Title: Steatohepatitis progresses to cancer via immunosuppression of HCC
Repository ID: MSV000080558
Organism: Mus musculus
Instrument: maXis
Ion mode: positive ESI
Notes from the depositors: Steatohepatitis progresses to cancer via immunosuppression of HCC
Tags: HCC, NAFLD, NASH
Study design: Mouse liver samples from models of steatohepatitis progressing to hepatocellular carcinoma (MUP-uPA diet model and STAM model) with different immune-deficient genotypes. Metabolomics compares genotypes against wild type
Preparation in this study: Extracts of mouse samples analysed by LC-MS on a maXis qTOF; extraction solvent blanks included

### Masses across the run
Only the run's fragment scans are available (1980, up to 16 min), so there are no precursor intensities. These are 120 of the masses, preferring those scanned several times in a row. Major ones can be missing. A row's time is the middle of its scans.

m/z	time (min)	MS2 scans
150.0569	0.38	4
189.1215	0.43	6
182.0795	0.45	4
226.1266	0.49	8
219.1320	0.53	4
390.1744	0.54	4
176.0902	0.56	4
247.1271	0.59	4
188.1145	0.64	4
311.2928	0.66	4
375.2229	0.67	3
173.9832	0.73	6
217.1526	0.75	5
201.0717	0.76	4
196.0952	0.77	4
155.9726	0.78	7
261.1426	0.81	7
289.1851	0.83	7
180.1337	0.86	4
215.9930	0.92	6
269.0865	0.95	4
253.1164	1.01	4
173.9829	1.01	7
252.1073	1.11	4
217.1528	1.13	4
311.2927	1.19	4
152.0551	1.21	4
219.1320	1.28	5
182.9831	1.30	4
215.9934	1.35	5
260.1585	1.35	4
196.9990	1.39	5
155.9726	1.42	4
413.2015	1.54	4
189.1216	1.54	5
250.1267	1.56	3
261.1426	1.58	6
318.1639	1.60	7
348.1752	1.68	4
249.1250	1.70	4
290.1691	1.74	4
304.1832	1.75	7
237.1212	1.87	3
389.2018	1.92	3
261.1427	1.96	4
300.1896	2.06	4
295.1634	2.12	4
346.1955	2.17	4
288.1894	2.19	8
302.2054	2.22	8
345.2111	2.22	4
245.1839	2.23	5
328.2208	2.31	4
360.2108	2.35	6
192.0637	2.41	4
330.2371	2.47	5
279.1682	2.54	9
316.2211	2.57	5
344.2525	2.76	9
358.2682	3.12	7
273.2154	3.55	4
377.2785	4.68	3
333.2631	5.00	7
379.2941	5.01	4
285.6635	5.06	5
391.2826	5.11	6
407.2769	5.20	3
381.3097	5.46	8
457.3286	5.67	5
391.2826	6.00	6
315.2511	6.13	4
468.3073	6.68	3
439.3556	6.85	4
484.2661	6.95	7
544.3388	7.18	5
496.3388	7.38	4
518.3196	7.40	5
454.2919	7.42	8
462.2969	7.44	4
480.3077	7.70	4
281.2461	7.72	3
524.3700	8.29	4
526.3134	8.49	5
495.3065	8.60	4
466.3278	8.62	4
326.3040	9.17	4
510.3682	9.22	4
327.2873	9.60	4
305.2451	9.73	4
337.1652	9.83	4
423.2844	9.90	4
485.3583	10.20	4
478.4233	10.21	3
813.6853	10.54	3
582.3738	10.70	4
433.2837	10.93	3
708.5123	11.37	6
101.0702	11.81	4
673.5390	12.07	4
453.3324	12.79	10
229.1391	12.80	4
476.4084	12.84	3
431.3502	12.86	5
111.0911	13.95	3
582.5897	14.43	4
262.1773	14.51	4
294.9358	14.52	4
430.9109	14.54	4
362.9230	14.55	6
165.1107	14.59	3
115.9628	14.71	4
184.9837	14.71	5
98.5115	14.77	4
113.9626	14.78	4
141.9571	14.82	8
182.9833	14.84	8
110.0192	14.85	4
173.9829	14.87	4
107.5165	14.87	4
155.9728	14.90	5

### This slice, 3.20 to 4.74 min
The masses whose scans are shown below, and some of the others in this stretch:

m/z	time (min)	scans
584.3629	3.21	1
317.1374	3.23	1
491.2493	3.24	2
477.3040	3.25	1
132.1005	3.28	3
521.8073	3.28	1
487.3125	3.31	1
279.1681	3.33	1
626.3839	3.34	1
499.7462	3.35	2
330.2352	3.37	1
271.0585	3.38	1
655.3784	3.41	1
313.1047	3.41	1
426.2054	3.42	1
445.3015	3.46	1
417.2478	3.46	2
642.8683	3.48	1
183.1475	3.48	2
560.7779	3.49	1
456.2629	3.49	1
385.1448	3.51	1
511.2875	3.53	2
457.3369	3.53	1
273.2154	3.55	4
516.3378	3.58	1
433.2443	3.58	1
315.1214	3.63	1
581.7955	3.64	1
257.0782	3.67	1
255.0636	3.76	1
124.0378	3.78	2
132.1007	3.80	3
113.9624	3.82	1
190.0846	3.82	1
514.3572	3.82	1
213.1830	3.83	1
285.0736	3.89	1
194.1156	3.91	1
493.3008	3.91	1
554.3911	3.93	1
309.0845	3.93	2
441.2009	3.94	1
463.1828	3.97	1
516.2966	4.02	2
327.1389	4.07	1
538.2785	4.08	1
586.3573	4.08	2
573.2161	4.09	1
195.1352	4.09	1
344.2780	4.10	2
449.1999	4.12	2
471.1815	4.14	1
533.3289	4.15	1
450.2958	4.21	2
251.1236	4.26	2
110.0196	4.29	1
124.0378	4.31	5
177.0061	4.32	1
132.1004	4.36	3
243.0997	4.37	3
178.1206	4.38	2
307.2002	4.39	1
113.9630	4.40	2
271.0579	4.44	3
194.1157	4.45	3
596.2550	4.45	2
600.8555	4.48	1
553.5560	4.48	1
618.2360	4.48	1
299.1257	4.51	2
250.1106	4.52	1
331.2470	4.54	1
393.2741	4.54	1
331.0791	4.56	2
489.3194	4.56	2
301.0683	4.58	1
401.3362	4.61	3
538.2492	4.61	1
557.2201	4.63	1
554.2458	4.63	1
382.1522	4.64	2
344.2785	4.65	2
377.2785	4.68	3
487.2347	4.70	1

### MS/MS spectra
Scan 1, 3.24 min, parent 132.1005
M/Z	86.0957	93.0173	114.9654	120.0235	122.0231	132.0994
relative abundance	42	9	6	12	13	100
Ion formula C6H14NO2+; adduct and structure open. Class: Carboxylic acids and derivatives. Possibly formed in the source.
Peak assignments:
m/z 132.0994 C6H14NO2+ precursor
m/z 86.0957 C5H12N+ loss of CH2O2

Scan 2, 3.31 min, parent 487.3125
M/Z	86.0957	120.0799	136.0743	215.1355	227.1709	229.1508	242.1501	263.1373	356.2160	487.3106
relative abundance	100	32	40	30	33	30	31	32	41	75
C23H43N4O7+; most likely C23H42N4O7 as [M+H]+. No structure assigned. This scan alone may not settle the call.
Peak assignments:
m/z 487.3106 C23H43N4O7+ precursor
m/z 263.1373 C14H19N2O3+
m/z 229.1508 C11H21N2O3+
m/z 215.1355 C10H19N2O3+
m/z 136.0743 C8H10NO+
m/z 120.0799 C8H10N+
m/z 86.0957 C5H12N+

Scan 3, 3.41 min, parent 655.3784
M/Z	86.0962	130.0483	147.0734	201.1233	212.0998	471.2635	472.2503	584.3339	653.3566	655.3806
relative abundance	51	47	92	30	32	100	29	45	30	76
Low-mass fragments fit 86.0962 C5H12N+. Formula: undetermined. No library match.

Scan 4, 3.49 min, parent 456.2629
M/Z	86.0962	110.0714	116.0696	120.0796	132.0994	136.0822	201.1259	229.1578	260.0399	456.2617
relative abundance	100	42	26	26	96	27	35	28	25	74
Low-mass fragments fit 116.0696 C5H10NO2+, 86.0962 C5H12N+. Formula: undetermined. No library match.

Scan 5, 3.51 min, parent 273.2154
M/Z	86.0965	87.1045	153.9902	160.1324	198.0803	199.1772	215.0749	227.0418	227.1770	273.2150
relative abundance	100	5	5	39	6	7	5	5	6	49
C14H29N2O3+; most likely C14H28N2O3 as [M+H]+. No structure assigned.
Peak assignments:
m/z 273.2150 C14H29N2O3+ precursor
m/z 199.1772 C11H23N2O+ loss of C3H6O2
m/z 160.1324 C8H18NO2+ loss of C6H11NO
m/z 86.0965 C5H12N+ loss of C9H17NO3

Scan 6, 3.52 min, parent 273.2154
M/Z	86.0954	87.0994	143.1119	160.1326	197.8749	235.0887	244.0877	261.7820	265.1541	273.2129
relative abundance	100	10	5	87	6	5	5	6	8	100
Ion formula probably C14H29N2O3+.
Peak assignments:
m/z 273.2129 C14H29N2O3+ precursor
m/z 160.1326 C8H18NO2+ loss of C6H11NO
m/z 86.0954 C5H12N+ loss of C9H17NO3

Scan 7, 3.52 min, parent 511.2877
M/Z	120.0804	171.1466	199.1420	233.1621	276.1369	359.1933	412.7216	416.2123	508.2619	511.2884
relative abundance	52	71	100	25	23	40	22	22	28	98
Low-mass fragments fit 120.0804 C8H10N+. Formula: undetermined. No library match.

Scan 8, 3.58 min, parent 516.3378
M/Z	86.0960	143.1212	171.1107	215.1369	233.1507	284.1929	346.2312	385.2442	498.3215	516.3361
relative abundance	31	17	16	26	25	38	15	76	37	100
C24H46N5O7+; most likely C24H45N5O7 as [M+H]+. No structure assigned. Class: Carboxylic acids and derivatives.
Peak assignments:
m/z 516.3361 C24H46N5O7+ precursor
m/z 498.3215 C24H44N5O6+ loss of H2O
m/z 346.2312 C16H32N3O5+ loss of C8H14N2O2
m/z 233.1507 C15H21O2+
m/z 215.1369 C10H19N2O3+
m/z 171.1107 C8H15N2O2+
m/z 86.0960 C5H12N+

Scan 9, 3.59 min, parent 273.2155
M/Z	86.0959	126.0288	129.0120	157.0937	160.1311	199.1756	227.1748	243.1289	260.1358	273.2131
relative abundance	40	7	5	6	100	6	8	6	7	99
C14H29N2O3+; most likely C14H28N2O3 as [M+H]+. No structure assigned. This scan alone may not settle the call.
Peak assignments:
m/z 273.2131 C14H29N2O3+ precursor
m/z 227.1748 C12H23N2O2+ loss of C2H6O
m/z 160.1311 C8H18NO2+ loss of C6H11NO
m/z 86.0959 C5H12N+ loss of C9H17NO3

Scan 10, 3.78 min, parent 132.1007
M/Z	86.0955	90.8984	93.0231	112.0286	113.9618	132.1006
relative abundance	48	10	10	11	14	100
C6H14NO2+; most likely C6H13NO2 as [M+H]+. No structure assigned.
Ranked candidates for C6H13NO2 [M+H]+:
Isoleucine, CCC(C)C(N)C(=O)O 0.28
Leucine, CC(C)CC(N)C(=O)O 0.04
not listed 0.68
Peak assignments:
m/z 132.1006 C6H14NO2+ precursor
m/z 86.0955 C5H12N+ loss of CH2O2

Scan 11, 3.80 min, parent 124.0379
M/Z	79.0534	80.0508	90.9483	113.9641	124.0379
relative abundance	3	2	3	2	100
Ion formula probably C6H6NO2+.

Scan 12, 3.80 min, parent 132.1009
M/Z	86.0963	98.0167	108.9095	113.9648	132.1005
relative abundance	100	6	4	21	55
C6H14NO2+; most likely C6H13NO2 as [M+H]+. No structure assigned.
Peak assignments:
m/z 132.1005 C6H14NO2+ precursor
m/z 86.0963 C5H12N+ loss of CH2O2

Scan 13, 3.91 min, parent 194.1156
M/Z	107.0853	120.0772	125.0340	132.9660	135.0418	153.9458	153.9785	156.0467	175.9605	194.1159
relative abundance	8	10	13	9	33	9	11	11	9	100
Ion formula probably C11H16NO2+. This scan alone may not settle the call.

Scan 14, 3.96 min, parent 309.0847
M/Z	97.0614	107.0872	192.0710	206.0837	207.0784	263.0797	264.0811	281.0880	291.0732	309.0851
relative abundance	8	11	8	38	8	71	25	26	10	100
C17H13N2O4+; most likely C17H12N2O4 as [M+H]+. No structure assigned.
Ranked candidates for C17H12N2O4 [M+H]+:
Flazin, O=C(O)c1cc2c([nH]c3ccccc32)c(-c2ccc(CO)o2)n1 0.47
not listed 0.53
Peak assignments:
m/z 309.0851 C17H13N2O4+ precursor
m/z 291.0732 C17H11N2O3+ loss of H2O
m/z 281.0880 C16H13N2O3+ loss of CO
m/z 263.0797 C16H11N2O2+ loss of CH2O2
m/z 207.0784 C15H11O+ loss of C2H2N2O3

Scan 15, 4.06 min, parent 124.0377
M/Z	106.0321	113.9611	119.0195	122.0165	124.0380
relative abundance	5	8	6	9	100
Ion formula probably C6H6NO2+.

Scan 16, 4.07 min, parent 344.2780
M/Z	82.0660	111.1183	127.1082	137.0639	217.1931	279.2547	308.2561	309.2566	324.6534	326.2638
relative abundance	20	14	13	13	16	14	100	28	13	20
Ion formula probably C19H38NO4+.
Peak assignments:
m/z 326.2638 C19H36NO3+ loss of H2O
m/z 308.2561 C19H34NO2+ loss of 2 H2O
m/z 217.1931 C16H25+
m/z 82.0660 C5H8N+

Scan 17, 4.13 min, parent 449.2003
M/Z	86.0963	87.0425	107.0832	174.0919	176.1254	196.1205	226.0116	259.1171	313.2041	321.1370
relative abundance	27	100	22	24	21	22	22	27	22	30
Low-mass fragments fit 87.0425 C4H7O2+, 86.0963 C5H12N+. Formula: undetermined. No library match.

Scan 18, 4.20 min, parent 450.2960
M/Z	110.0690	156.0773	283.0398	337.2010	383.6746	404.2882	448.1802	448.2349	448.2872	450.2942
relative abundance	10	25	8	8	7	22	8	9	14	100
Ion formula probably C24H40N3O5+. This scan alone may not settle the call.

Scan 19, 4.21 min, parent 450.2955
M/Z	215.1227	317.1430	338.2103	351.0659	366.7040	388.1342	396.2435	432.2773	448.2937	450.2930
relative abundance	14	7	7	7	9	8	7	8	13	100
Ion formula probably C24H40N3O5+. This scan alone may not settle the call.

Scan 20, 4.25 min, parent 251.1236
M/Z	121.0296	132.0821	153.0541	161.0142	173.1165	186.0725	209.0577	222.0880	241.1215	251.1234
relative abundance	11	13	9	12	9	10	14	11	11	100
Ion formula probably C12H20NaO4+. This scan alone may not settle the call.

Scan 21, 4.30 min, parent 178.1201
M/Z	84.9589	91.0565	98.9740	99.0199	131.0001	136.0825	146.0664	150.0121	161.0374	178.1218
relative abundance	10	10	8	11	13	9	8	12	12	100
Ion formula probably C11H16NO+. This scan alone may not settle the call.

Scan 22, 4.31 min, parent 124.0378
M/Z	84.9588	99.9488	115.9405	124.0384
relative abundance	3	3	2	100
Ion formula probably C6H6NO2+.

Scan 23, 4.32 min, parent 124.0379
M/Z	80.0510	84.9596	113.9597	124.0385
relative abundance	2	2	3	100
Ion formula probably C6H6NO2+. This scan alone may not settle the call.

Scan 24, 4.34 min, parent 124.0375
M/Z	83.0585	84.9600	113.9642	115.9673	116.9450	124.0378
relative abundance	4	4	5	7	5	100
Ion formula probably C6H6NO2+. This scan alone may not settle the call.

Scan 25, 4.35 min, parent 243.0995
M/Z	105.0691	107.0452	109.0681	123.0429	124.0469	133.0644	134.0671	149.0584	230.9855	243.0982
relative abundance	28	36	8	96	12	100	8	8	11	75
C15H15O3+; most likely C15H14O3 as [M+H]+. No structure assigned. This scan alone may not settle the call.
Ranked candidates for C15H14O3 [M+H]+:
Equol, Oc1ccc(C2COc3cc(O)ccc3C2)cc1 0.19
2-(2-hydroxyphenyl)-3,4-dihydro-2H-chromen-7-ol, Oc1ccc2c(c1)OC(c1ccccc1O)CC2 0.03
not listed 0.78
Peak assignments:
m/z 243.0982 C15H15O3+ precursor
m/z 149.0584 C9H9O2+ loss of C6H6O
m/z 133.0644 C9H9O+ loss of C6H6O2
m/z 123.0429 C7H7O2+ loss of C8H8O
m/z 105.0691 C8H9+ loss of C7H6O3

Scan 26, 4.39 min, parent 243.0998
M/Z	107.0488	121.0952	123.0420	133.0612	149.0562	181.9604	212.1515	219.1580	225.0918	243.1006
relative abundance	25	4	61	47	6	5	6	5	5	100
C15H15O3+; most likely C15H14O3 as [M+H]+. No structure assigned. This scan alone may not settle the call.
Ranked candidates for C15H14O3 [M+H]+:
Equol, Oc1ccc(C2COc3cc(O)ccc3C2)cc1 0.19
2-(2-hydroxyphenyl)-3,4-dihydro-2H-chromen-7-ol, Oc1ccc2c(c1)OC(c1ccccc1O)CC2 0.03
not listed 0.78
Peak assignments:
m/z 243.1006 C15H15O3+ precursor
m/z 225.0918 C15H13O2+ loss of H2O
m/z 123.0420 C7H7O2+ loss of C8H8O
m/z 107.0488 C7H7O+ loss of C8H8O2

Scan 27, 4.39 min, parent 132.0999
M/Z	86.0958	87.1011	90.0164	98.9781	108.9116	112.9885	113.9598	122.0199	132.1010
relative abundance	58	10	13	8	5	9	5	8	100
C6H14NO2+; most likely C6H13NO2 as [M+H]+. No structure assigned.
Ranked candidates for C6H13NO2 [M+H]+:
Leucine, CC(C)CC(N)C(=O)O 0.35
Isoleucine, CCC(C)C(N)C(=O)O 0.03
not listed 0.62
Peak assignments:
m/z 132.1010 C6H14NO2+ precursor
m/z 86.0958 C5H12N+ loss of CH2O2

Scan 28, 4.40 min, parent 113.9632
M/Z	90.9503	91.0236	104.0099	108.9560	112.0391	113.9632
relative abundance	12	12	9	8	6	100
Likely inorganic or metal-containing ion. This scan alone may not settle the call.

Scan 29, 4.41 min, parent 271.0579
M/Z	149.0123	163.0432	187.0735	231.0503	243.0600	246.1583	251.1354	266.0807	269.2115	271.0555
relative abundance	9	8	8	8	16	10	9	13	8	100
Ion formula probably C15H11O5+. This scan alone may not settle the call.

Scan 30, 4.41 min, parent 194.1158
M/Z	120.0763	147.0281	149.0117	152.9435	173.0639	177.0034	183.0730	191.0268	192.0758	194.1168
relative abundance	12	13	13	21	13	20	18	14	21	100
Ion formula probably C11H16NO2+. This scan alone may not settle the call. Some main peaks are unassigned, so the spectrum may be mixed.

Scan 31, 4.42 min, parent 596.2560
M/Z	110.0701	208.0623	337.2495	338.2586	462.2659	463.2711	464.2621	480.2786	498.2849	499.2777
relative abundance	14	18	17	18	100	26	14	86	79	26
Ion formula probably C26H46NO10S2+.
Ranked candidates for C26H45NO10S2 [M+H]+:
3-Sulfocholyltaurine, CC(CCC(=O)NCCS(=O)(=O)O)C1CCC2C3C(O)CC4CC(OS(=O)(=O)O)CCC4(C)C3CC(O)C12C 0.20
not listed 0.80
Peak assignments:
m/z 498.2849 C26H44NO6S+ loss of H2O4S
m/z 337.2495 C24H33O+
m/z 208.0623 C7H14NO4S+

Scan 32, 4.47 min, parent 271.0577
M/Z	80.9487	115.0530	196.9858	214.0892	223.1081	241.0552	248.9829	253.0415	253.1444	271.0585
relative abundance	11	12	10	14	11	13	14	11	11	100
Ion formula probably C15H11O5+. This scan alone may not settle the call.

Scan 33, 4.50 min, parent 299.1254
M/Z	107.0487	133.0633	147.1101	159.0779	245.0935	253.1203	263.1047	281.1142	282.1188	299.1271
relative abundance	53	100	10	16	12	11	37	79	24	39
Level 3: C18H18O4 | [M+H]+ | Enterolactone or isomer | O=C1OCC(Cc2cccc(O)c2)C1Cc1cccc(O)c1.
Peak assignments:
m/z 299.1271 C18H19O4+ precursor
m/z 281.1142 C18H17O3+ loss of H2O
m/z 263.1047 C18H15O2+ loss of 2 H2O
m/z 253.1203 C17H17O2+ loss of CH2O2
m/z 245.0935 C18H13O+ loss of 3 H2O
m/z 159.0779 C11H11O+ loss of C7H8O3
m/z 133.0633 C9H9O+ loss of C9H10O3
m/z 107.0487 C7H7O+ loss of C11H12O3

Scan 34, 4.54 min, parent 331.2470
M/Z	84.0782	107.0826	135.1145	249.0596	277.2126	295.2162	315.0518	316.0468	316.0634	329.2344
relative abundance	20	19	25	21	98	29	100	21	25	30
Formula: undetermined. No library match.

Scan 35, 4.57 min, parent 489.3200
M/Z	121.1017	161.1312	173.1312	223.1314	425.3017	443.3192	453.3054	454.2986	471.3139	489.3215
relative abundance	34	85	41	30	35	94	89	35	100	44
Ion formula probably C29H45O6+.

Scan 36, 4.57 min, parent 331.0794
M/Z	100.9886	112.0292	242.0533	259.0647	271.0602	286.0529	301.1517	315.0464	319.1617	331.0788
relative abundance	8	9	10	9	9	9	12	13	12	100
Ion formula probably C17H15O7+.

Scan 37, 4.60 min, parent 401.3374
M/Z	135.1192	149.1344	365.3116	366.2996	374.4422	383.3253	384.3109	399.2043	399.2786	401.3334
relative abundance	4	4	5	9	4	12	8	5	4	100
Ion formula probably C22H45N2O4+. This scan alone may not settle the call.

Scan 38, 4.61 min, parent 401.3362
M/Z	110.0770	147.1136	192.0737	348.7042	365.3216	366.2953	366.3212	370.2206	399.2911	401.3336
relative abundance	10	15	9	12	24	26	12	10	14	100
Ion formula probably C22H45N2O4+. This scan alone may not settle the call.

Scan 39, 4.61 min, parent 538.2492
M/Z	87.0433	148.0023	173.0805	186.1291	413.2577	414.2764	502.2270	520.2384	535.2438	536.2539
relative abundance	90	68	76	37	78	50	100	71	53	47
Mass differences fit H2O to 520.2384, 2 H2O to 502.2270. Low-mass fragments fit 87.0433 C4H7O2+. Formula: undetermined. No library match.

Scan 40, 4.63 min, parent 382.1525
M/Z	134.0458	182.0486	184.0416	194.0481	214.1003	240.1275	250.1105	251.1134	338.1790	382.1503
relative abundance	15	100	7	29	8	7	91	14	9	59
[M+H]+ of C16H23N5O4S, probably CSc1nc(NCC=C(C)C)c2ncn(C3OC(CO)C(O)C3O)c2n1.
Ranked candidates for C16H23N5O4S [M+H]+:
CSc1nc(NCC=C(C)C)c2ncn(C3OC(CO)C(O)C3O)c2n1 0.71
not listed 0.29
Peak assignments:
m/z 382.1503 C16H24N5O4S+ precursor
m/z 338.1790 C15H24N5O4+ loss of CS
m/z 250.1105 C11H16N5S+ from *n1cnc2c(NCC=C(C)C)nc(SC)nc21
m/z 240.1275 C10H18N5S+ loss of C6H6O4
m/z 214.1003 C9H16N3OS+ loss of C7H8N2O3
m/z 184.0416 C8H10NO2S+ loss of C8H14N4O2
m/z 134.0458 C5H4N5+

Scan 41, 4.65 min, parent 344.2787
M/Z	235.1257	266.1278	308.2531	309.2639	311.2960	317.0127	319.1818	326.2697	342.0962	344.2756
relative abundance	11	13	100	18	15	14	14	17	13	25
Ion formula probably C19H38NO4+.

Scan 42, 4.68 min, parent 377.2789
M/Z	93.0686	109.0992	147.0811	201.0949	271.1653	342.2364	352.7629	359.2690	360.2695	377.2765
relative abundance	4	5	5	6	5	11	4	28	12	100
Ion formula probably C22H37N2O3+. This scan alone may not settle the call.
Peak assignments:
m/z 377.2765 C22H37N2O3+ precursor
m/z 359.2690 C22H35N2O2+ loss of H2O
m/z 342.2364 C22H32NO2+ loss of H2O + NH3
m/z 147.0811 C10H11O+
m/z 109.0992 C8H13+
m/z 93.0686 C7H9+

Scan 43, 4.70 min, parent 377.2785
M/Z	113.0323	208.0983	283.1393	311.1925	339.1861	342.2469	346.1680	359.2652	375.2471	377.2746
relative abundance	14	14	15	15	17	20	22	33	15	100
Ion formula C22H37N2O3+; adduct and structure open. This scan alone may not settle the call.

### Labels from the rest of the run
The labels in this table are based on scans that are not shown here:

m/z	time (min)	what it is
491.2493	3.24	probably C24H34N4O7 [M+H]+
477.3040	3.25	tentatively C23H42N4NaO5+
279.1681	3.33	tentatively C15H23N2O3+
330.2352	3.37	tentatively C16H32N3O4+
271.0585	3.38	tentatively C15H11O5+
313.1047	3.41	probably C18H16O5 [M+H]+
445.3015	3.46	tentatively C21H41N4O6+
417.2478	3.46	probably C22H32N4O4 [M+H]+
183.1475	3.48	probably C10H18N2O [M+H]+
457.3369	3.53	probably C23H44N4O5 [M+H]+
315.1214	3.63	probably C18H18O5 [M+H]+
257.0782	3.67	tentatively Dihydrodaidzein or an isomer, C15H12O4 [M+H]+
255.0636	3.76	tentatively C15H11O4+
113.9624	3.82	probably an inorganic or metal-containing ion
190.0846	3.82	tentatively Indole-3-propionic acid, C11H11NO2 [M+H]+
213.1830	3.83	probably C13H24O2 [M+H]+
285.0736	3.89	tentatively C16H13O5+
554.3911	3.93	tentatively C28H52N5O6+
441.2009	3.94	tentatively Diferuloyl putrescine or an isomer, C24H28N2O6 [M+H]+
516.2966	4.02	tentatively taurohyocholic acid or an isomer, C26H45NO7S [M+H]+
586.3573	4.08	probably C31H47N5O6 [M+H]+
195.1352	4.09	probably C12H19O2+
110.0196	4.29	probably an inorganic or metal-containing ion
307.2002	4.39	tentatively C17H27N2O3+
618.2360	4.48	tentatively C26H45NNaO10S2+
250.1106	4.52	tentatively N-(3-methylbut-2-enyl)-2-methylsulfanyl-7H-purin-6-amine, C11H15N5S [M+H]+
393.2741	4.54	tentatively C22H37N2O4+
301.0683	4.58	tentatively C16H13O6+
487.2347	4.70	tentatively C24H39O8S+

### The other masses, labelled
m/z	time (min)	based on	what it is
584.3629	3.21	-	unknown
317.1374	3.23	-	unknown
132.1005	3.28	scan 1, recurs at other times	C6H14NO2+ (perhaps background, or a peak's tail)
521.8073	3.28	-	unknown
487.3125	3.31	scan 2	probably C23H42N4O7 [M+H]+
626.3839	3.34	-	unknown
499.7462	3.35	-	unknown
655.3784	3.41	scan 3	unknown
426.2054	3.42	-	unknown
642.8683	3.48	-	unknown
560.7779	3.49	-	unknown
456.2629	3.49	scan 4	unknown
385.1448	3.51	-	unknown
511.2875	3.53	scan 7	unknown
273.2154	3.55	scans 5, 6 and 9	probably C14H28N2O3 [M+H]+
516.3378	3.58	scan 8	probably C24H45N5O7 [M+H]+
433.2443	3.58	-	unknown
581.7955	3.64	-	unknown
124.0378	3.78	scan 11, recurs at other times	tentatively C6H6NO2+ (perhaps background, or a peak's tail)
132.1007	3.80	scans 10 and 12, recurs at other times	probably C6H13NO2 [M+H]+ (perhaps background, or a peak's tail)
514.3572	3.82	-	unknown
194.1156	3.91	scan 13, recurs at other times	tentatively C11H16NO2+ (perhaps background, or a peak's tail)
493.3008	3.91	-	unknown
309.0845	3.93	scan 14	probably C17H12N2O4 [M+H]+
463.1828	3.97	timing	probably [M+Na]+ of the molecule that gives 441.2009 (tentatively Diferuloyl putrescine or an isomer)
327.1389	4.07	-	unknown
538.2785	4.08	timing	probably [M+Na]+ of the molecule that gives 516.2966 (tentatively taurohyocholic acid or an isomer)
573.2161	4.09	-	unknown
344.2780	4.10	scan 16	tentatively C19H38NO4+
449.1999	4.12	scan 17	unknown
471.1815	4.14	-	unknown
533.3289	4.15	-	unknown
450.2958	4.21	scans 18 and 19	tentatively C24H40N3O5+
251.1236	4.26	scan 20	tentatively C12H20NaO4+
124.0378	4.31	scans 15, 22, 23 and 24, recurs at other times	tentatively C6H6NO2+ (perhaps background, or a peak's tail)
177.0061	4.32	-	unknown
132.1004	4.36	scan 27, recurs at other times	probably C6H13NO2 [M+H]+ (perhaps background, or a peak's tail)
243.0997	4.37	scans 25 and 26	probably C15H14O3 [M+H]+
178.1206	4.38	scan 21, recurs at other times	tentatively C11H16NO+ (perhaps background, or a peak's tail)
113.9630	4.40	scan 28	probably an inorganic or metal-containing ion
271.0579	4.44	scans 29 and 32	tentatively C15H11O5+
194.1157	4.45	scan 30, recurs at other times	tentatively C11H16NO2+ (the spectrum may be mixed) (perhaps background, or a peak's tail)
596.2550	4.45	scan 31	tentatively C26H46NO10S2+
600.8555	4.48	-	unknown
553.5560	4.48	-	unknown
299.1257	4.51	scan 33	tentatively Enterolactone or an isomer, C18H18O4 [M+H]+
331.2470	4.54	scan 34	unknown
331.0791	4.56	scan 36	tentatively C17H15O7+
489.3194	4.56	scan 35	tentatively C29H45O6+
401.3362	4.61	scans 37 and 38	tentatively C22H45N2O4+
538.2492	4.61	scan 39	unknown
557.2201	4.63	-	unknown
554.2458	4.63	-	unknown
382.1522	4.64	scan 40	likely CSc1nc(NCC=C(C)C)c2ncn(C3OC(CO)C(O)C3O)c2n1, C16H23N5O4S [M+H]+
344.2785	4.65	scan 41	tentatively C19H38NO4+
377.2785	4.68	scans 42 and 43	tentatively C22H37N2O3+

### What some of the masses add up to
- At 3.94 min, 2 masses probably come from one molecule, tentatively Diferuloyl putrescine or an isomer (C24H28N2O6): 441.2009 [M+H]+ and 463.1828 [M+Na]+.
- At 4.02 min, 2 masses probably come from one molecule, tentatively taurohyocholic acid or an isomer (C26H45NO7S): 516.2966 [M+H]+ and 538.2785 [M+Na]+.